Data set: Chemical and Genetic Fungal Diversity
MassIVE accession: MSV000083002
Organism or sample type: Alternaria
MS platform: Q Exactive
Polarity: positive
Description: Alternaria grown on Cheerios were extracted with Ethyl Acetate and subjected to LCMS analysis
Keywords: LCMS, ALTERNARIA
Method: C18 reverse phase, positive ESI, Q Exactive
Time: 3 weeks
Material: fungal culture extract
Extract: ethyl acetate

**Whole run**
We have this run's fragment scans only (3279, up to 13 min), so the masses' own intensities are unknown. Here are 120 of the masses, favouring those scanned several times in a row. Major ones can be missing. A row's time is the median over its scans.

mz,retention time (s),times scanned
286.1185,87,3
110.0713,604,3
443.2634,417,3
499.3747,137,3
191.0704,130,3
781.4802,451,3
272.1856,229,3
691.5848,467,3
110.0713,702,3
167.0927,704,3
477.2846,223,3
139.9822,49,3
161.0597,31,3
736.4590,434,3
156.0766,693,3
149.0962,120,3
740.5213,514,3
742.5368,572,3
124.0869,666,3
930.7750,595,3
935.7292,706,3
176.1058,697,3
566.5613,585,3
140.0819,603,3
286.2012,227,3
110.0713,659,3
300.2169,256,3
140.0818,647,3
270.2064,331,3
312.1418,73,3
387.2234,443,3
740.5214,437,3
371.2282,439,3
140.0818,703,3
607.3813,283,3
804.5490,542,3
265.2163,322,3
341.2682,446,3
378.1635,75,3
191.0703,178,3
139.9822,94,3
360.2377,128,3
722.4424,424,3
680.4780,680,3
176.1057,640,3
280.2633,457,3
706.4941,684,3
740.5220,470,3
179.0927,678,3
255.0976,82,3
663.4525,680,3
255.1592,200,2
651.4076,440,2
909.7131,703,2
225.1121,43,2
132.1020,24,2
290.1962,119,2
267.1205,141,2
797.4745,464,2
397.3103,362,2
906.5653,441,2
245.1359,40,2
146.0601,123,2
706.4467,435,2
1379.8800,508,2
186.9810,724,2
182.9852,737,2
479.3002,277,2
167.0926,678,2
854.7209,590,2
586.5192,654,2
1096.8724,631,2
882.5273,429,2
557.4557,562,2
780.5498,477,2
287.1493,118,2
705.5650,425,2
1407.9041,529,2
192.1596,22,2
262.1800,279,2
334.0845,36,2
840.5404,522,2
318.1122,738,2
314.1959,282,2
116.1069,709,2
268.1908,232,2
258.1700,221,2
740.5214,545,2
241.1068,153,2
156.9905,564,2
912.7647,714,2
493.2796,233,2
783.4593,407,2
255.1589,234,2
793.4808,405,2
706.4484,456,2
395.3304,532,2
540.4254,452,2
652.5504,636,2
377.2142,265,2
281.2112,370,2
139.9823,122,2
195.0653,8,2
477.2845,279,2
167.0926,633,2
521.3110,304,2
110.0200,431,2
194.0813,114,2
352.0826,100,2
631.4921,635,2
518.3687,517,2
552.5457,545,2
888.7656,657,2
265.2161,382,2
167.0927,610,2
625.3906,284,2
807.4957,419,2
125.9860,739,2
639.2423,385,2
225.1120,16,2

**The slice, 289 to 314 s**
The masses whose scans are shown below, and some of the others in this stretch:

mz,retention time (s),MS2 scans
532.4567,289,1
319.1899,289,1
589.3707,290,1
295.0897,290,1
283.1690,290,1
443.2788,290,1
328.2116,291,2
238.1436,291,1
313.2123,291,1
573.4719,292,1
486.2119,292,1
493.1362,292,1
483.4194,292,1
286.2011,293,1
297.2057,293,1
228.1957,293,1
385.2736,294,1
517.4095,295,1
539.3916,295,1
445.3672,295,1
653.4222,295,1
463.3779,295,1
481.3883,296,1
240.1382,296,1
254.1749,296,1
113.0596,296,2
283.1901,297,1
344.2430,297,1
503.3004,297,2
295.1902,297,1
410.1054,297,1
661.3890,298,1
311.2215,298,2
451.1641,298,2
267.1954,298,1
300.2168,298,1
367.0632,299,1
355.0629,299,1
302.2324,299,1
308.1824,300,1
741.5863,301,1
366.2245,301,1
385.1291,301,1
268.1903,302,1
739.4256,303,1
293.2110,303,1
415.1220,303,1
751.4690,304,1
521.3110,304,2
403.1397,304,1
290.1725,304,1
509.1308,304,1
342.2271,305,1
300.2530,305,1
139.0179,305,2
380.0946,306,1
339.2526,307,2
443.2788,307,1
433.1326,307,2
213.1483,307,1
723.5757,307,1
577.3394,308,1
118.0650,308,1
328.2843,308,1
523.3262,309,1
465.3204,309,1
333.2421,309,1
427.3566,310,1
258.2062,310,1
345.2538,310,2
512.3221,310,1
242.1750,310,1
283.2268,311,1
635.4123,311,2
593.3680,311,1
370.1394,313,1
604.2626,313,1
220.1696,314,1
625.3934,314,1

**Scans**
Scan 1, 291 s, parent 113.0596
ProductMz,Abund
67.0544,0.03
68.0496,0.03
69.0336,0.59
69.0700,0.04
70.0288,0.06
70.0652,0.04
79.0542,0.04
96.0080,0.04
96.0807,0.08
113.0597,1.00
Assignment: [M+H-H2O]+ of C6H10O3; best candidate, uncertain: (Hydroxyethyl)methacrylate, C=C(C)C(=O)OCCO. (p = 0.67).
Candidates for C6H10O3 [M+H-H2O]+, with the chance of each:
  (Hydroxyethyl)methacrylate, C=C(C)C(=O)OCCO (67%)
  not listed (33%)
Peaks:
  m/z 113.0597 precursor
  m/z 69.0700 C5H9+ loss of CO2
  m/z 69.0336 C4H5O+ loss of C2H4O
  m/z 67.0544 C5H7+ loss of CH2O2

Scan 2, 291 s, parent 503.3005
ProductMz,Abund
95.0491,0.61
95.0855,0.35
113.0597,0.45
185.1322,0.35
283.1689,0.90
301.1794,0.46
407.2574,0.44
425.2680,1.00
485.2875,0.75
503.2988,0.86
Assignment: Ion formula C29H43O7+; adduct and structure open. A better scan would help confirm this. (p = 0.93).
Peaks:
  m/z 503.2988 precursor
  m/z 425.2680 C27H37O4+ loss of C2H6O3
  m/z 407.2574 C27H35O3+
  m/z 301.1794 C19H25O3+
  m/z 283.1689 C19H23O2+
  m/z 185.1322 C14H17+
  m/z 113.0597 C6H9O2+
  m/z 95.0855 C7H11+
  m/z 95.0491 C6H7O+

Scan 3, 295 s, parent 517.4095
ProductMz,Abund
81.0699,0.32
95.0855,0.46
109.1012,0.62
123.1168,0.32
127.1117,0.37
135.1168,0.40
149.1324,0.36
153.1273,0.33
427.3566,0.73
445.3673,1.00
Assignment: Tentative formulas, best first: C29H57O7+ 0.79. Top candidate: [M+H]+ of C29H56O7. Under C29H57O7+: fragments: 445.3673 C29H49O3+, 427.3566 C29H47O2+, 153.1273 C10H17O+, 149.1324 C11H17+, 135.1168 C10H15+, 127.1117 C8H15O+, 123.1168 C9H15+, 109.1012 C8H13+, 95.0855 C7H11+, 81.0699 C6H9+. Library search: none.

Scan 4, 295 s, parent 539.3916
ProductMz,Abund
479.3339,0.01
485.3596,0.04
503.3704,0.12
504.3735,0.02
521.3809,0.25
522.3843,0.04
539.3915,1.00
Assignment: Neutral losses: H2O to 521.3809, 2 H2O to 503.3704, 3 H2O to 485.3596. Tentative formulas, best first: C29H56NaO7+ 0.79. Top candidate: [M+Na]+ of C29H56O7. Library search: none.

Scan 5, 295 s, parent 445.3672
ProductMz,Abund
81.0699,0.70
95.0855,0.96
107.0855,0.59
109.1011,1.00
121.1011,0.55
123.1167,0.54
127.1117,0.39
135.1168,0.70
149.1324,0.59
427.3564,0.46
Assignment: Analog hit: Uvaol | CC1CCC2(CO)CCC3(C)C(=CCC4C5(C)CCC(O)C(C)(C)C5CCC43C)C2C1C | [M+H]+ | delta +1.9793 | +O -CH2. Ion C29H49O3+, neutral C29H48O3. The scaffold is a hypothesis.
Peaks:
  m/z 149.1324 C11H17+
  m/z 135.1168 C10H15+
  m/z 127.1117 C8H15O+
  m/z 123.1167 C9H15+
  m/z 109.1011 C8H13+
  m/z 107.0855 C8H11+
  m/z 95.0855 C7H11+
  m/z 81.0699 C6H9+

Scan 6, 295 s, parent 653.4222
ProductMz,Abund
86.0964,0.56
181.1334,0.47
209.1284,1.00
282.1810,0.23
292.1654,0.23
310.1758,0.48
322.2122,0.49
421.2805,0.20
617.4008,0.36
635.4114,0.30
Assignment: Ion C32H57N6O8+, likely [M+H]+ of C32H56N6O8; structure open. (p = 0.78).
Peaks:
  m/z 635.4114 C32H55N6O7+ loss of H2O
  m/z 617.4008 C32H53N6O6+ loss of 2 H2O
  m/z 322.2122 C17H28N3O3+
  m/z 310.1758 C15H24N3O4+
  m/z 292.1654 C15H22N3O3+
  m/z 282.1810 C14H24N3O3+
  m/z 209.1284 C11H17N2O2+
  m/z 181.1334 C10H17N2O+
  m/z 86.0964 C5H12N+

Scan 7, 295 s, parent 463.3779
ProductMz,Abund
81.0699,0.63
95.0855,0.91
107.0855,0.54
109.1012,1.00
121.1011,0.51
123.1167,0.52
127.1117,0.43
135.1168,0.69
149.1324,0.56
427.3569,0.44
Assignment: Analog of Panaxadiol (CC1(C)CCCC(C)(C2CCC3(C)C2C(O)CC2C4(C)CCC(O)C(C)(C)C4CCC23C)O1); mass difference +1.9793, +O -CH2. Ion C29H51O4+, neutral C29H50O4. Treat the relationship as a lead only.
Peaks:
  m/z 427.3569 C29H47O2+ loss of 2 H2O
  m/z 149.1324 C11H17+
  m/z 135.1168 C10H15+
  m/z 127.1117 C8H15O+
  m/z 123.1167 C9H15+
  m/z 109.1012 C8H13+
  m/z 107.0855 C8H11+
  m/z 95.0855 C7H11+
  m/z 81.0699 C6H9+

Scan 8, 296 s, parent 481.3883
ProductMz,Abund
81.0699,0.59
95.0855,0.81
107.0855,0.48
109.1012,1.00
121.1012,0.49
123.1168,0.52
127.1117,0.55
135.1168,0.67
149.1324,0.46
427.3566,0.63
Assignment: Ion formula C29H53O5+; adduct and structure open. This ion alone may not settle the call. (p = 0.91).
Peaks:
  m/z 427.3566 C29H47O2+ loss of 3 H2O
  m/z 149.1324 C11H17+
  m/z 135.1168 C10H15+
  m/z 127.1117 C8H15O+
  m/z 123.1168 C9H15+
  m/z 109.1012 C8H13+
  m/z 107.0855 C8H11+
  m/z 95.0855 C7H11+
  m/z 81.0699 C6H9+

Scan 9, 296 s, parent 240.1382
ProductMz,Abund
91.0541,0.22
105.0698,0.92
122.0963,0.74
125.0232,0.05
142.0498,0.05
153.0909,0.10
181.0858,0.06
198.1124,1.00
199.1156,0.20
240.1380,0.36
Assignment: Ion C16H18NO+, likely [M+H]+ of C16H17NO; structure open. (p = 0.98).
Candidates for C16H17NO [M+H]+, with the chance of each:
  2-phenyl-N-(2-phenylethyl)acetamide, O=C(Cc1ccccc1)NCCc1ccccc1 (13%)
  not listed (87%)
Peaks:
  m/z 240.1380 precursor
  m/z 122.0963 C8H12N+
  m/z 105.0698 C8H9+
  m/z 91.0541 C7H7+

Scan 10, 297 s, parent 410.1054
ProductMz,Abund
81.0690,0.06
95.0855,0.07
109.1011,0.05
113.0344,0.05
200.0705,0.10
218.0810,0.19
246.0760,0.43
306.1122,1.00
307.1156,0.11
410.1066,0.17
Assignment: Tentative formulas, best first: C22H20NO5S+ 0.76. Top candidate: [M+H]+ of C22H19NO5S. Under C22H20NO5S+: fragments: 306.1122 C19H16NO3+, 246.0760 C13H12NO4+, 218.0810 C12H12NO3+, 200.0705 C12H10NO2+, 109.1011 C8H13+, 95.0855 C7H11+, 81.0690 C6H9+. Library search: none.

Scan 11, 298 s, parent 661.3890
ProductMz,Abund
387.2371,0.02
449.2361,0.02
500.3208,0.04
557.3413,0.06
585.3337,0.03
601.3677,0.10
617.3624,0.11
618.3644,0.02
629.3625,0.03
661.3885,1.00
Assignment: Ion C31H54N6NaO8+, likely [M+Na]+ of C31H54N6O8; structure open. (p = 0.89).
Peaks:
  m/z 661.3885 precursor
  m/z 629.3625 C30H50N6NaO7+ loss of CH4O
  m/z 617.3624 C29H50N6NaO7+ loss of C2H4O
  m/z 601.3677 C29H50N6NaO6+ loss of C2H4O2
  m/z 557.3413 C27H46N6NaO5+

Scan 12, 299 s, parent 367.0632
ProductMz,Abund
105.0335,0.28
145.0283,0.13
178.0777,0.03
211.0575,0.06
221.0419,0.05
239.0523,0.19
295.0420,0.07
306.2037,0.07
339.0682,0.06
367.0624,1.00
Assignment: Neutral losses: CO to 339.0682. Tentative formulas, best first: C20H15O5S+ 0.68; C14H16NaO10+ 0.28. Under C20H15O5S+: assigned ions: 339.0682 C19H15O4S+, 295.0420 C17H11O3S+, 239.0523 C15H11OS+, 221.0419 C15H9S+, 211.0575 C14H11S+, 145.0283 C9H5O2+, 105.0335 C7H5O+. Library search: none.

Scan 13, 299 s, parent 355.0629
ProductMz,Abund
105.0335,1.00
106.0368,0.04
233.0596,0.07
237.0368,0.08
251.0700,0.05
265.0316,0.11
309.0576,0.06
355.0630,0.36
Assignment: Ion C19H15O5S+, likely [M+H]+ of C19H14O5S; structure open. (p = 0.82).
Peaks:
  m/z 355.0630 precursor
  m/z 309.0576 C18H13O3S+ loss of CH2O2
  m/z 265.0316 C16H9O2S+ loss of C3H6O3
  m/z 251.0700 C16H11O3+
  m/z 237.0368 C15H9OS+
  m/z 233.0596 C16H9O2+
  m/z 105.0335 C7H5O+

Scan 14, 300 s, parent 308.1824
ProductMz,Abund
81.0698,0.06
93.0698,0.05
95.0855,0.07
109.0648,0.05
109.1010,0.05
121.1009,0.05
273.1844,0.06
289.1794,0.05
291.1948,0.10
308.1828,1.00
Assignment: Ion C15H27NNaO4+, likely [M+Na]+ of C15H27NO4; structure open. A better scan would help confirm this. (p = 0.83).
Peaks:
  m/z 308.1828 precursor
  m/z 109.1010 C8H13+
  m/z 109.0648 C7H9O+
  m/z 95.0855 C7H11+
  m/z 93.0698 C7H9+
  m/z 81.0698 C6H9+

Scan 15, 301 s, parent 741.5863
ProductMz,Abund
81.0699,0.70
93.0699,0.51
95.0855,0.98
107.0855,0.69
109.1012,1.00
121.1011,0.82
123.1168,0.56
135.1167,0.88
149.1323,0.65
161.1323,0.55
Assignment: Tentative formulas, best first: C43H81O9+ 0.86. Top candidate: [M+H]+ of C43H80O9. Under C43H81O9+: assigned product ions: 161.1323 C12H17+, 149.1323 C11H17+, 135.1167 C10H15+, 123.1168 C9H15+, 109.1012 C8H13+, 107.0855 C8H11+, 95.0855 C7H11+, 93.0699 C7H9+, 81.0699 C6H9+. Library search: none.

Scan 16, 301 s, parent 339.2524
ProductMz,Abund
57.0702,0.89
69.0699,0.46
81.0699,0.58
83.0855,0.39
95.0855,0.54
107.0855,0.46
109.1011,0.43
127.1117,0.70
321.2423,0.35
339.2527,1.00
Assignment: Tentatively the lipid MG 17:3 (C20H34O4, [M+H]+). (p = 0.50).
Peaks:
  m/z 339.2527 precursor
  m/z 321.2423 C20H33O3+ loss of H2O
  m/z 127.1117 C8H15O+
  m/z 109.1011 C8H13+
  m/z 107.0855 C8H11+
  m/z 95.0855 C7H11+
  m/z 83.0855 C6H11+
  m/z 81.0699 C6H9+
  m/z 69.0699 C5H9+
  m/z 57.0702 C4H9+

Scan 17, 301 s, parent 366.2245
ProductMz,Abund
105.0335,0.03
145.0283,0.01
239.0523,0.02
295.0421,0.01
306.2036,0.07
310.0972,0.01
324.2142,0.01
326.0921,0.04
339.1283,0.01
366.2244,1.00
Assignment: Tentative composition C18H33NNaO5+. (p = 0.79).
Peaks:
  m/z 366.2244 precursor
  m/z 324.2142 C16H31NNaO4+ loss of C2H2O
  m/z 306.2036 C16H29NNaO3+ loss of C2H4O2
  m/z 145.0283 C9H5O2+
  m/z 105.0335 C7H5O+

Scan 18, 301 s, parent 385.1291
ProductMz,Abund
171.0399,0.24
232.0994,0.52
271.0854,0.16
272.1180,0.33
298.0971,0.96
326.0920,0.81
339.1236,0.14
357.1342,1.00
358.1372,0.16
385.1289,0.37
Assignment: Ion C22H17N4O3+, likely [M+H]+ of C22H16N4O3; structure open. (p = 0.96).
Candidates for C22H16N4O3 [M+H]+, with the chance of each:
  Gliocladin C, CN1C(=O)C(=O)N2C(=CC3(c4c[nH]c5ccccc45)c4ccccc4NC23)C1=O (15%)
  not listed (85%)
Peaks:
  m/z 385.1289 precursor
  m/z 357.1342 C21H17N4O2+ loss of CO
  m/z 339.1236 C21H15N4O+ loss of CH2O2
  m/z 326.0920 C20H12N3O2+ loss of C2H5NO
  m/z 298.0971 C19H12N3O+ loss of C3H5NO2
  m/z 272.1180 C18H14N3+
  m/z 232.0994 C16H12N2+•

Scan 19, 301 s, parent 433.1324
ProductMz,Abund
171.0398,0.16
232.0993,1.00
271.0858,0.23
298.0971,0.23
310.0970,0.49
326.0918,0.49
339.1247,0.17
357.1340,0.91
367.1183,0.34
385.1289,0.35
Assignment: Ion C23H21N4O3S+, likely [M+H]+ of C23H20N4O3S; structure open. (p = 0.81).
Peaks:
  m/z 385.1289 C22H17N4O3+ loss of CH4S
  m/z 367.1183 C22H15N4O2+
  m/z 357.1340 C21H17N4O2+ loss of C2H4OS
  m/z 339.1247 C21H15N4O+ loss of C2H6O2S
  m/z 326.0918 C20H12N3O2+
  m/z 310.0970 C20H12N3O+
  m/z 298.0971 C19H12N3O+

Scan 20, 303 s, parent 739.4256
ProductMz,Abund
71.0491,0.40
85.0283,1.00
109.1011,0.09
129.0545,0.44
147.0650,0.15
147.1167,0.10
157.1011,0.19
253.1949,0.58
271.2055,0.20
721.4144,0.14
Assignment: [M+H]+ of C39H62O13; a weak lead is CC1OC(OC2C(OC3CCC4(C)C(=CCC5C4CCC4(C)C5CC5OC6(CCC(CO)CO6)C(C)C54)C3)OC(CO)C(O)C2O)C(O)C(O)C1O or something close to it. (p = 0.52).
Peaks:
  m/z 721.4144 C39H61O12+ loss of H2O
  m/z 271.2055 C19H27O+
  m/z 253.1949 C19H25+
  m/z 157.1011 C12H13+
  m/z 147.1167 C11H15+
  m/z 147.0650 C6H11O4+
  m/z 129.0545 C6H9O3+
  m/z 109.1011 C8H13+
  m/z 85.0283 C4H5O2+
  m/z 71.0491 C4H7O+

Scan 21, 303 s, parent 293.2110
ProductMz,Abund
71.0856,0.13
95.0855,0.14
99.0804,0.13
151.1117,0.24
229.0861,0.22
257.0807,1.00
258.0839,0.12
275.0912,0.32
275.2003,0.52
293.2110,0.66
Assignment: Ion formula C18H29O3+; adduct and structure open.

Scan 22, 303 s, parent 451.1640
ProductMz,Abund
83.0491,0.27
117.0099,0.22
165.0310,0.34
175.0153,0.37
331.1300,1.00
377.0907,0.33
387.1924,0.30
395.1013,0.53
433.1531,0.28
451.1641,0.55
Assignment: Tentative composition C19H33O8P2+. (p = 0.61).
Peaks:
  m/z 451.1641 precursor
  m/z 433.1531 C19H31O7P2+ loss of H2O
  m/z 395.1013 C15H25O8P2+ loss of C4H8
  m/z 377.0907 C15H23O7P2+ loss of C4H10O
  m/z 175.0153 C6H8O4P+
  m/z 165.0310 C5H10O4P+
  m/z 83.0491 C5H7O+

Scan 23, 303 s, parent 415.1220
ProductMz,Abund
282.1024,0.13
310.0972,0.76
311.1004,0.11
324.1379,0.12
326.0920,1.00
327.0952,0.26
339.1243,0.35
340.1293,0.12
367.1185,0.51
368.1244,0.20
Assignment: Appears at about the same time as scan 19, and the two masses fit one molecule, C23H20N4O3S, as [M+H]+ there and [M+H-H2O]+ here. So this ion is probably C23H19N4O2S+.
Peaks:
  m/z 367.1185 C22H15N4O2+ loss of CH4S
  m/z 339.1243 C21H15N4O+ loss of C2H4OS
  m/z 326.0920 C20H12N3O2+ loss of C3H7NS
  m/z 310.0972 C20H12N3O+
  m/z 282.1024 C19H12N3+

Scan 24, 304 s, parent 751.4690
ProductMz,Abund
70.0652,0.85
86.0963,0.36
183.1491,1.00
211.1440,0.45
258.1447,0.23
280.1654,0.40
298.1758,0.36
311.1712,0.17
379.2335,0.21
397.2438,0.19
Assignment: Fragments with one fitting formula: 86.0963 C5H12N+, 70.0652 C4H8N+. Tentative formulas, best first: C35H67N4O13+ 0.08. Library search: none.

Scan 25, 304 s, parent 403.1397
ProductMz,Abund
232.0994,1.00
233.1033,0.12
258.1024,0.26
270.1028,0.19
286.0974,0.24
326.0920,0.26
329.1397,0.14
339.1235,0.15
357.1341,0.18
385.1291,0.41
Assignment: Ion C22H19N4O4+, likely [M+H]+ of C22H18N4O4; structure open. (p = 0.99).
Peaks:
  m/z 385.1291 C22H17N4O3+ loss of H2O
  m/z 357.1341 C21H17N4O2+ loss of CH2O2
  m/z 339.1235 C21H15N4O+ loss of CH2O2 + H2O
  m/z 329.1397 C20H17N4O+ loss of C2H2O3
  m/z 326.0920 C20H12N3O2+ loss of C2H7NO2
  m/z 286.0974 C18H12N3O+
  m/z 270.1028 C18H12N3+
  m/z 258.1024 C17H12N3+
  m/z 232.0994 C16H12N2+•

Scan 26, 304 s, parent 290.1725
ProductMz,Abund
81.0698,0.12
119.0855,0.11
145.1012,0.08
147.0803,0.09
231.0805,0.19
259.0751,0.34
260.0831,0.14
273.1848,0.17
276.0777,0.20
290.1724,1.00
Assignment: Ion C15H25NNaO3+, likely [M+Na]+ of C15H25NO3; structure open. This ion alone may not settle the call. (p = 0.70).
Peaks:
  m/z 290.1724 precursor
  m/z 147.0803 C10H11O+
  m/z 145.1012 C11H13+
  m/z 119.0855 C9H11+
  m/z 81.0698 C6H9+

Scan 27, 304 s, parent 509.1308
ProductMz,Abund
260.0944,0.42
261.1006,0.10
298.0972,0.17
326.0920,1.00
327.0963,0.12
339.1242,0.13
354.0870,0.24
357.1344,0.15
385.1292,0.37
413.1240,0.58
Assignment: Tentative formulas, best first: C25H25N4O4S2+ 0.16. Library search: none.

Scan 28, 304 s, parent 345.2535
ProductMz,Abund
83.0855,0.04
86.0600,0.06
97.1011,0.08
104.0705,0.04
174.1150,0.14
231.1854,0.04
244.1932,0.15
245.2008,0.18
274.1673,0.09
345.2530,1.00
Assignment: Ion C21H33N2O2+, likely [M+H]+ of C21H32N2O2; structure open. (p = 0.72).
Peaks:
  m/z 345.2530 precursor
  m/z 274.1673 C16H22N2O2+•
  m/z 245.2008 C16H25N2+
  m/z 244.1932 C16H24N2+•
  m/z 231.1854 C15H23N2+
  m/z 174.1150 C11H14N2+•
  m/z 104.0705 C4H10NO2+
  m/z 97.1011 C7H13+
  m/z 86.0600 C4H8NO+
  m/z 83.0855 C6H11+

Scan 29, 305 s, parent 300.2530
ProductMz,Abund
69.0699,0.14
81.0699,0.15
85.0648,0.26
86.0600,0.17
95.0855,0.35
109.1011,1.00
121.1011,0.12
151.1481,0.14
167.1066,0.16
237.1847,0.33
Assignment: Ion C17H34NO3+, likely [M+NH4]+ of C17H30O3; structure open. (p = 0.99).
Peaks:
  m/z 237.1847 C15H25O2+
  m/z 151.1481 C11H19+
  m/z 109.1011 C8H13+
  m/z 95.0855 C7H11+
  m/z 85.0648 C5H9O+
  m/z 81.0699 C6H9+
  m/z 69.0699 C5H9+

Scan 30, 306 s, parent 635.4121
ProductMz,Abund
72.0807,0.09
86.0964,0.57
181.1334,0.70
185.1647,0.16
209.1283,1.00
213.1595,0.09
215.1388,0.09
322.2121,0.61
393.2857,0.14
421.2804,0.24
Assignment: Ion C32H55N6O7+, likely [M+H]+ of C32H54N6O7; structure open. (p = 0.87).
Peaks:
  m/z 421.2804 C22H37N4O4+
  m/z 322.2121 C17H28N3O3+
  m/z 215.1388 C10H19N2O3+
  m/z 213.1595 C11H21N2O2+
  m/z 209.1283 C11H17N2O2+
  m/z 185.1647 C10H21N2O+
  m/z 181.1334 C10H17N2O+
  m/z 86.0964 C5H12N+
  m/z 72.0807 C4H10N+

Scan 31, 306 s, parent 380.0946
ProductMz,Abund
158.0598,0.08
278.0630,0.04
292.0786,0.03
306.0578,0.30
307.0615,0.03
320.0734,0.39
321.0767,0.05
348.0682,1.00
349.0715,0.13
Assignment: Neutral losses: CH4O to 348.0682, C2H4O2 to 320.0734. Tentative formulas, best first: C21H18NO4S+ 0.56. Top candidate: [M+H]+ of C21H17NO4S. Under C21H18NO4S+: assigned product ions: 348.0682 C20H14NO3S+, 320.0734 C19H14NO2S+, 306.0578 C18H12NO2S+, 278.0630 C17H12NOS+, 158.0598 C10H8NO+. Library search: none.

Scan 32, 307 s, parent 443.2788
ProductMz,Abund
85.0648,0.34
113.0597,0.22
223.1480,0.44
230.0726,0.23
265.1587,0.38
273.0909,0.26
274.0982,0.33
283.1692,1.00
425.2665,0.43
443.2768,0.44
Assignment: Ion formula C27H39O5+; adduct and structure open. (p = 1.00).
Peaks:
  m/z 443.2768 precursor
  m/z 283.1692 C19H23O2+
  m/z 265.1587 C19H21O+
  m/z 230.0726 C17H10O+•
  m/z 223.1480 C17H19+
  m/z 113.0597 C6H9O2+
  m/z 85.0648 C5H9O+

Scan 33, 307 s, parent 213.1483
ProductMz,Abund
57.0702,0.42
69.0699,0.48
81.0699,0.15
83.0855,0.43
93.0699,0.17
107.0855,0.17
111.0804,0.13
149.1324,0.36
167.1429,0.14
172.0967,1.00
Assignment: Ion formula C12H21O3+; adduct and structure open. (p = 1.00).
Peaks:
  m/z 167.1429 C11H19O+ loss of CH2O2
  m/z 149.1324 C11H17+ loss of CH2O2 + H2O
  m/z 111.0804 C7H11O+
  m/z 107.0855 C8H11+
  m/z 93.0699 C7H9+
  m/z 83.0855 C6H11+
  m/z 81.0699 C6H9+
  m/z 69.0699 C5H9+
  m/z 57.0702 C4H9+

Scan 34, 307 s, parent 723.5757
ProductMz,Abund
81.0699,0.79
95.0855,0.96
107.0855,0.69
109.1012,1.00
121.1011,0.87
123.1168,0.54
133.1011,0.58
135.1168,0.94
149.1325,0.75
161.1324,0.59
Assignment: Tentative formulas, best first: C43H79O8+ 0.84. Top candidate: [M+H]+ of C43H78O8. Under C43H79O8+: assigned product ions: 161.1324 C12H17+, 149.1325 C11H17+, 135.1168 C10H15+, 133.1011 C10H13+, 123.1168 C9H15+, 109.1012 C8H13+, 107.0855 C8H11+, 95.0855 C7H11+, 81.0699 C6H9+. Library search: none.

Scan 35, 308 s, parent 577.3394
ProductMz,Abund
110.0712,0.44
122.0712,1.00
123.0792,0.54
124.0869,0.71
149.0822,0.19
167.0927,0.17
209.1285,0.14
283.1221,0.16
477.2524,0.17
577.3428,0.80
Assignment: Fragments with one fitting formula: 167.0927 C7H11N4O+, 149.0822 C7H9N4+, 124.0869 C6H10N3+, 122.0712 C6H8N3+, 110.0712 C5H8N3+. Tentative formulas, best first: C30H49N4O5S+ 0.09. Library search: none.

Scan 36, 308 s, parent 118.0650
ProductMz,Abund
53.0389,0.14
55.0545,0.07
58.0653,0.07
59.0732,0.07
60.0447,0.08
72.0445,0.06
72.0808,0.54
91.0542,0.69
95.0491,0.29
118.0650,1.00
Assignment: Tentative composition C8H8N+.

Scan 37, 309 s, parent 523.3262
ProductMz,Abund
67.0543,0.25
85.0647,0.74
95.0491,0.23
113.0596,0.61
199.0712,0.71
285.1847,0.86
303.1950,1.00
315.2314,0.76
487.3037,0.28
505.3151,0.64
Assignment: Ion formula C29H47O8+; adduct and structure open. (p = 1.00).
Peaks:
  m/z 505.3151 C29H45O7+ loss of H2O
  m/z 487.3037 C29H43O6+ loss of 2 H2O
  m/z 315.2314 C21H31O2+
  m/z 303.1950 C19H27O3+
  m/z 285.1847 C19H25O2+
  m/z 113.0596 C6H9O2+
  m/z 95.0491 C6H7O+
  m/z 85.0647 C5H9O+
  m/z 67.0543 C5H7+

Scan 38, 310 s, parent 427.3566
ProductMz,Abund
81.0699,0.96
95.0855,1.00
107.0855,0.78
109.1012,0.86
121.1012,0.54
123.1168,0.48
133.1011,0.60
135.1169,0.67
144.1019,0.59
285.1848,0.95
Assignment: Ion C29H47O2+, likely [M+H]+ of C29H46O2; structure open. (p = 0.84).
Peaks:
  m/z 285.1848 C19H25O2+
  m/z 135.1169 C10H15+
  m/z 133.1011 C10H13+
  m/z 123.1168 C9H15+
  m/z 109.1012 C8H13+
  m/z 107.0855 C8H11+
  m/z 95.0855 C7H11+
  m/z 81.0699 C6H9+

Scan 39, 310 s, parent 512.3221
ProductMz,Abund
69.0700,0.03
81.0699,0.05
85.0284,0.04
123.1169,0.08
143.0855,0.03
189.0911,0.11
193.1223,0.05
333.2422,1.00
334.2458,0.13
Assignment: Ion C27H46NO8+, likely [M+NH4]+ of C27H42O8; structure open. (p = 0.78).
Peaks:
  m/z 333.2422 C21H33O3+
  m/z 193.1223 C12H17O2+
  m/z 189.0911 C12H13O2+
  m/z 123.1169 C9H15+
  m/z 85.0284 C4H5O2+
  m/z 81.0699 C6H9+

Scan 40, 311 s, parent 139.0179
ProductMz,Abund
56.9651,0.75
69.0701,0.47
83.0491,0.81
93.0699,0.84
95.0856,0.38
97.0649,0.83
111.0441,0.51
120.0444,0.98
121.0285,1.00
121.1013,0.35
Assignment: Probably not a sample metabolite as such: calcium adduct ion, CaC4H7N2O+. A better scan would help confirm this. (p = 0.77)

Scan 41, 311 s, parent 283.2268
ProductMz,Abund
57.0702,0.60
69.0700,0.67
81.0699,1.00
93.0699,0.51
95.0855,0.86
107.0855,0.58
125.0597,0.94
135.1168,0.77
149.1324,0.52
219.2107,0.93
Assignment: Ion formula C17H31O3+; adduct and structure open. (p = 1.00).
Peaks:
  m/z 219.2107 C16H27+ loss of CH2O2 + H2O
  m/z 149.1324 C11H17+
  m/z 135.1168 C10H15+
  m/z 125.0597 C7H9O2+
  m/z 107.0855 C8H11+
  m/z 95.0855 C7H11+
  m/z 93.0699 C7H9+
  m/z 81.0699 C6H9+
  m/z 69.0700 C5H9+
  m/z 57.0702 C4H9+

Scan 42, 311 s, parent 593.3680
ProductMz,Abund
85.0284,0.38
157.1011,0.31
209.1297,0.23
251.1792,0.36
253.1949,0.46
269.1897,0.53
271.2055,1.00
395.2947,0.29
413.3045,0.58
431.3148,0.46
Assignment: Neutral losses: C6H10O5 to 431.3148, C6H12O6 to 413.3045. Fragments with one fitting formula: 157.1011 C12H13+, 85.0284 C4H5O2+. Formula: undetermined. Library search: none.

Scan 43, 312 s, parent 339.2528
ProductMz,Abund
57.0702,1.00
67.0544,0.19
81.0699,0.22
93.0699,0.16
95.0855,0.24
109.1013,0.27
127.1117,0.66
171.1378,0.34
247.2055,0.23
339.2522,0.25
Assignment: Ion formula C20H35O4+; adduct and structure open. (p = 1.00).
Peaks:
  m/z 339.2522 precursor
  m/z 247.2055 C17H27O+ loss of C3H8O3
  m/z 171.1378 C10H19O2+
  m/z 127.1117 C8H15O+
  m/z 109.1013 C8H13+
  m/z 95.0855 C7H11+
  m/z 93.0699 C7H9+
  m/z 81.0699 C6H9+
  m/z 67.0544 C5H7+
  m/z 57.0702 C4H9+

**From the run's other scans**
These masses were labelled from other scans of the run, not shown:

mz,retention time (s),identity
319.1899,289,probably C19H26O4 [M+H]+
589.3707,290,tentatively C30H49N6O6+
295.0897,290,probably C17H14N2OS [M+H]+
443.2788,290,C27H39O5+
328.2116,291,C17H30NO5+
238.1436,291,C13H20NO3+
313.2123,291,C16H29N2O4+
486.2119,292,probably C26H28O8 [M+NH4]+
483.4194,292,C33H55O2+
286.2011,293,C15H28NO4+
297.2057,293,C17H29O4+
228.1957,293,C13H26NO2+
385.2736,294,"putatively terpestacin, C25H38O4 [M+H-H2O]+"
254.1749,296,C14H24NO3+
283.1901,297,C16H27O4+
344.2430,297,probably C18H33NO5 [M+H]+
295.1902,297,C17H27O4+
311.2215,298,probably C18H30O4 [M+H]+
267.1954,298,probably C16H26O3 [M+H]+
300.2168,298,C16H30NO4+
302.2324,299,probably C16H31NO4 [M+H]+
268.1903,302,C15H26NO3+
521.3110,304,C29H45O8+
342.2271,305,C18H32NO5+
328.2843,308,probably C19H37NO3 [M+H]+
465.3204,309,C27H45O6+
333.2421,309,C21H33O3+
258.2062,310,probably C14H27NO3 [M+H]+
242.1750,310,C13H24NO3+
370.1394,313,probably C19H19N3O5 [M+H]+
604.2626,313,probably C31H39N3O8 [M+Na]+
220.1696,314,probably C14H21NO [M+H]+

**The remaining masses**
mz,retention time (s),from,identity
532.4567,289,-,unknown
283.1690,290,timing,probably [M+H-2H2O]+ of the molecule that gives 319.1899 (C19H26O4)
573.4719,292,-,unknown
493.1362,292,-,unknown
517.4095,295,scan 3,unknown
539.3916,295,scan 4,unknown
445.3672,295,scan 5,probably C29H48O3 [M+H]+
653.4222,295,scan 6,probably C32H56N6O8 [M+H]+
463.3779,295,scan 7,C29H51O4+
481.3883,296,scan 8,probably C29H53O5+
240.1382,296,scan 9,probably C16H17NO [M+H]+
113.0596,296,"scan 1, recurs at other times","tentatively (Hydroxyethyl)methacrylate, C6H10O3 [M+H-H2O]+, usually a lab contaminant (perhaps background, or a peak's tail)"
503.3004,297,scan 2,probably C29H43O7+
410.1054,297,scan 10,unknown
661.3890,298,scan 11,probably C31H54N6O8 [M+Na]+
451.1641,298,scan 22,tentatively C19H33O8P2+
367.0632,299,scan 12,unknown
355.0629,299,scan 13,probably C19H14O5S [M+H]+
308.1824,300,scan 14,probably C15H27NO4 [M+Na]+
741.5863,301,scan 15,unknown
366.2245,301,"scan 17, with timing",probably [M+Na]+ of the molecule that gives 344.2430 (C18H33NO5)
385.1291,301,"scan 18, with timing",probably [M+H-H2O]+ of the molecule that gives 403.1397 (C22H18N4O4)
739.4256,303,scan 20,"tentatively CC1OC(OC2C(OC3CCC4(C)C(=CCC5C4CCC4(C)C5CC5OC6(CCC(CO)CO6)C(C)C54)C3)OC(CO)C(O)C2O)C(O)C(O)C1O or an isomer, C39H62O13 [M+H]+"
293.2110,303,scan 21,probably C18H29O3+
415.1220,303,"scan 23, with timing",probably [M+H-H2O]+ of the molecule that gives 433.1326 (C23H20N4O3S)
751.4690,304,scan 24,unknown
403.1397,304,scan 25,probably C22H18N4O4 [M+H]+
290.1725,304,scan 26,probably C15H25NO3 [M+Na]+
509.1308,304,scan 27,unknown
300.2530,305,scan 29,probably C17H30O3 [M+NH4]+
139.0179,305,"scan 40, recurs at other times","probably a calcium adduct ion (perhaps background, or a peak's tail)"
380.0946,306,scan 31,unknown
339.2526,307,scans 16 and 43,"tentatively MG 17:3, C20H34O4 [M+H]+"
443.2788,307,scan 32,C27H39O5+
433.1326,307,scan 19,probably C23H20N4O3S [M+H]+
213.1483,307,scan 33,C12H21O3+
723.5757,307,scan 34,unknown
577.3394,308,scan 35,unknown
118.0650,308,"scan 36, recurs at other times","tentatively C8H8N+ (perhaps background, or a peak's tail)"
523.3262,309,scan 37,C29H47O8+
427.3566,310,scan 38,probably C29H46O2 [M+H]+
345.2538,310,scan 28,probably C21H32N2O2 [M+H]+
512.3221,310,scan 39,probably C27H42O8 [M+NH4]+
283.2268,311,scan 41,C17H31O3+
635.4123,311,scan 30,probably C32H54N6O7 [M+H]+
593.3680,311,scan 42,unknown
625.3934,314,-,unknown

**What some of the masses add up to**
- At 289 s, 2 masses probably come from one molecule, C19H26O4: 319.1899 [M+H]+ and 283.1690 [M+H-2H2O]+.
- At 297 s, 2 masses probably come from one molecule, C18H33NO5: 344.2430 [M+H]+ and 366.2245 [M+Na]+.
- At 304 s, 2 masses probably come from one molecule, C22H18N4O4: 403.1397 [M+H]+ and 385.1291 [M+H-H2O]+.
- At 307 s, 2 masses probably come from one molecule, C23H20N4O3S: 433.1326 [M+H]+ and 415.1220 [M+H-H2O]+.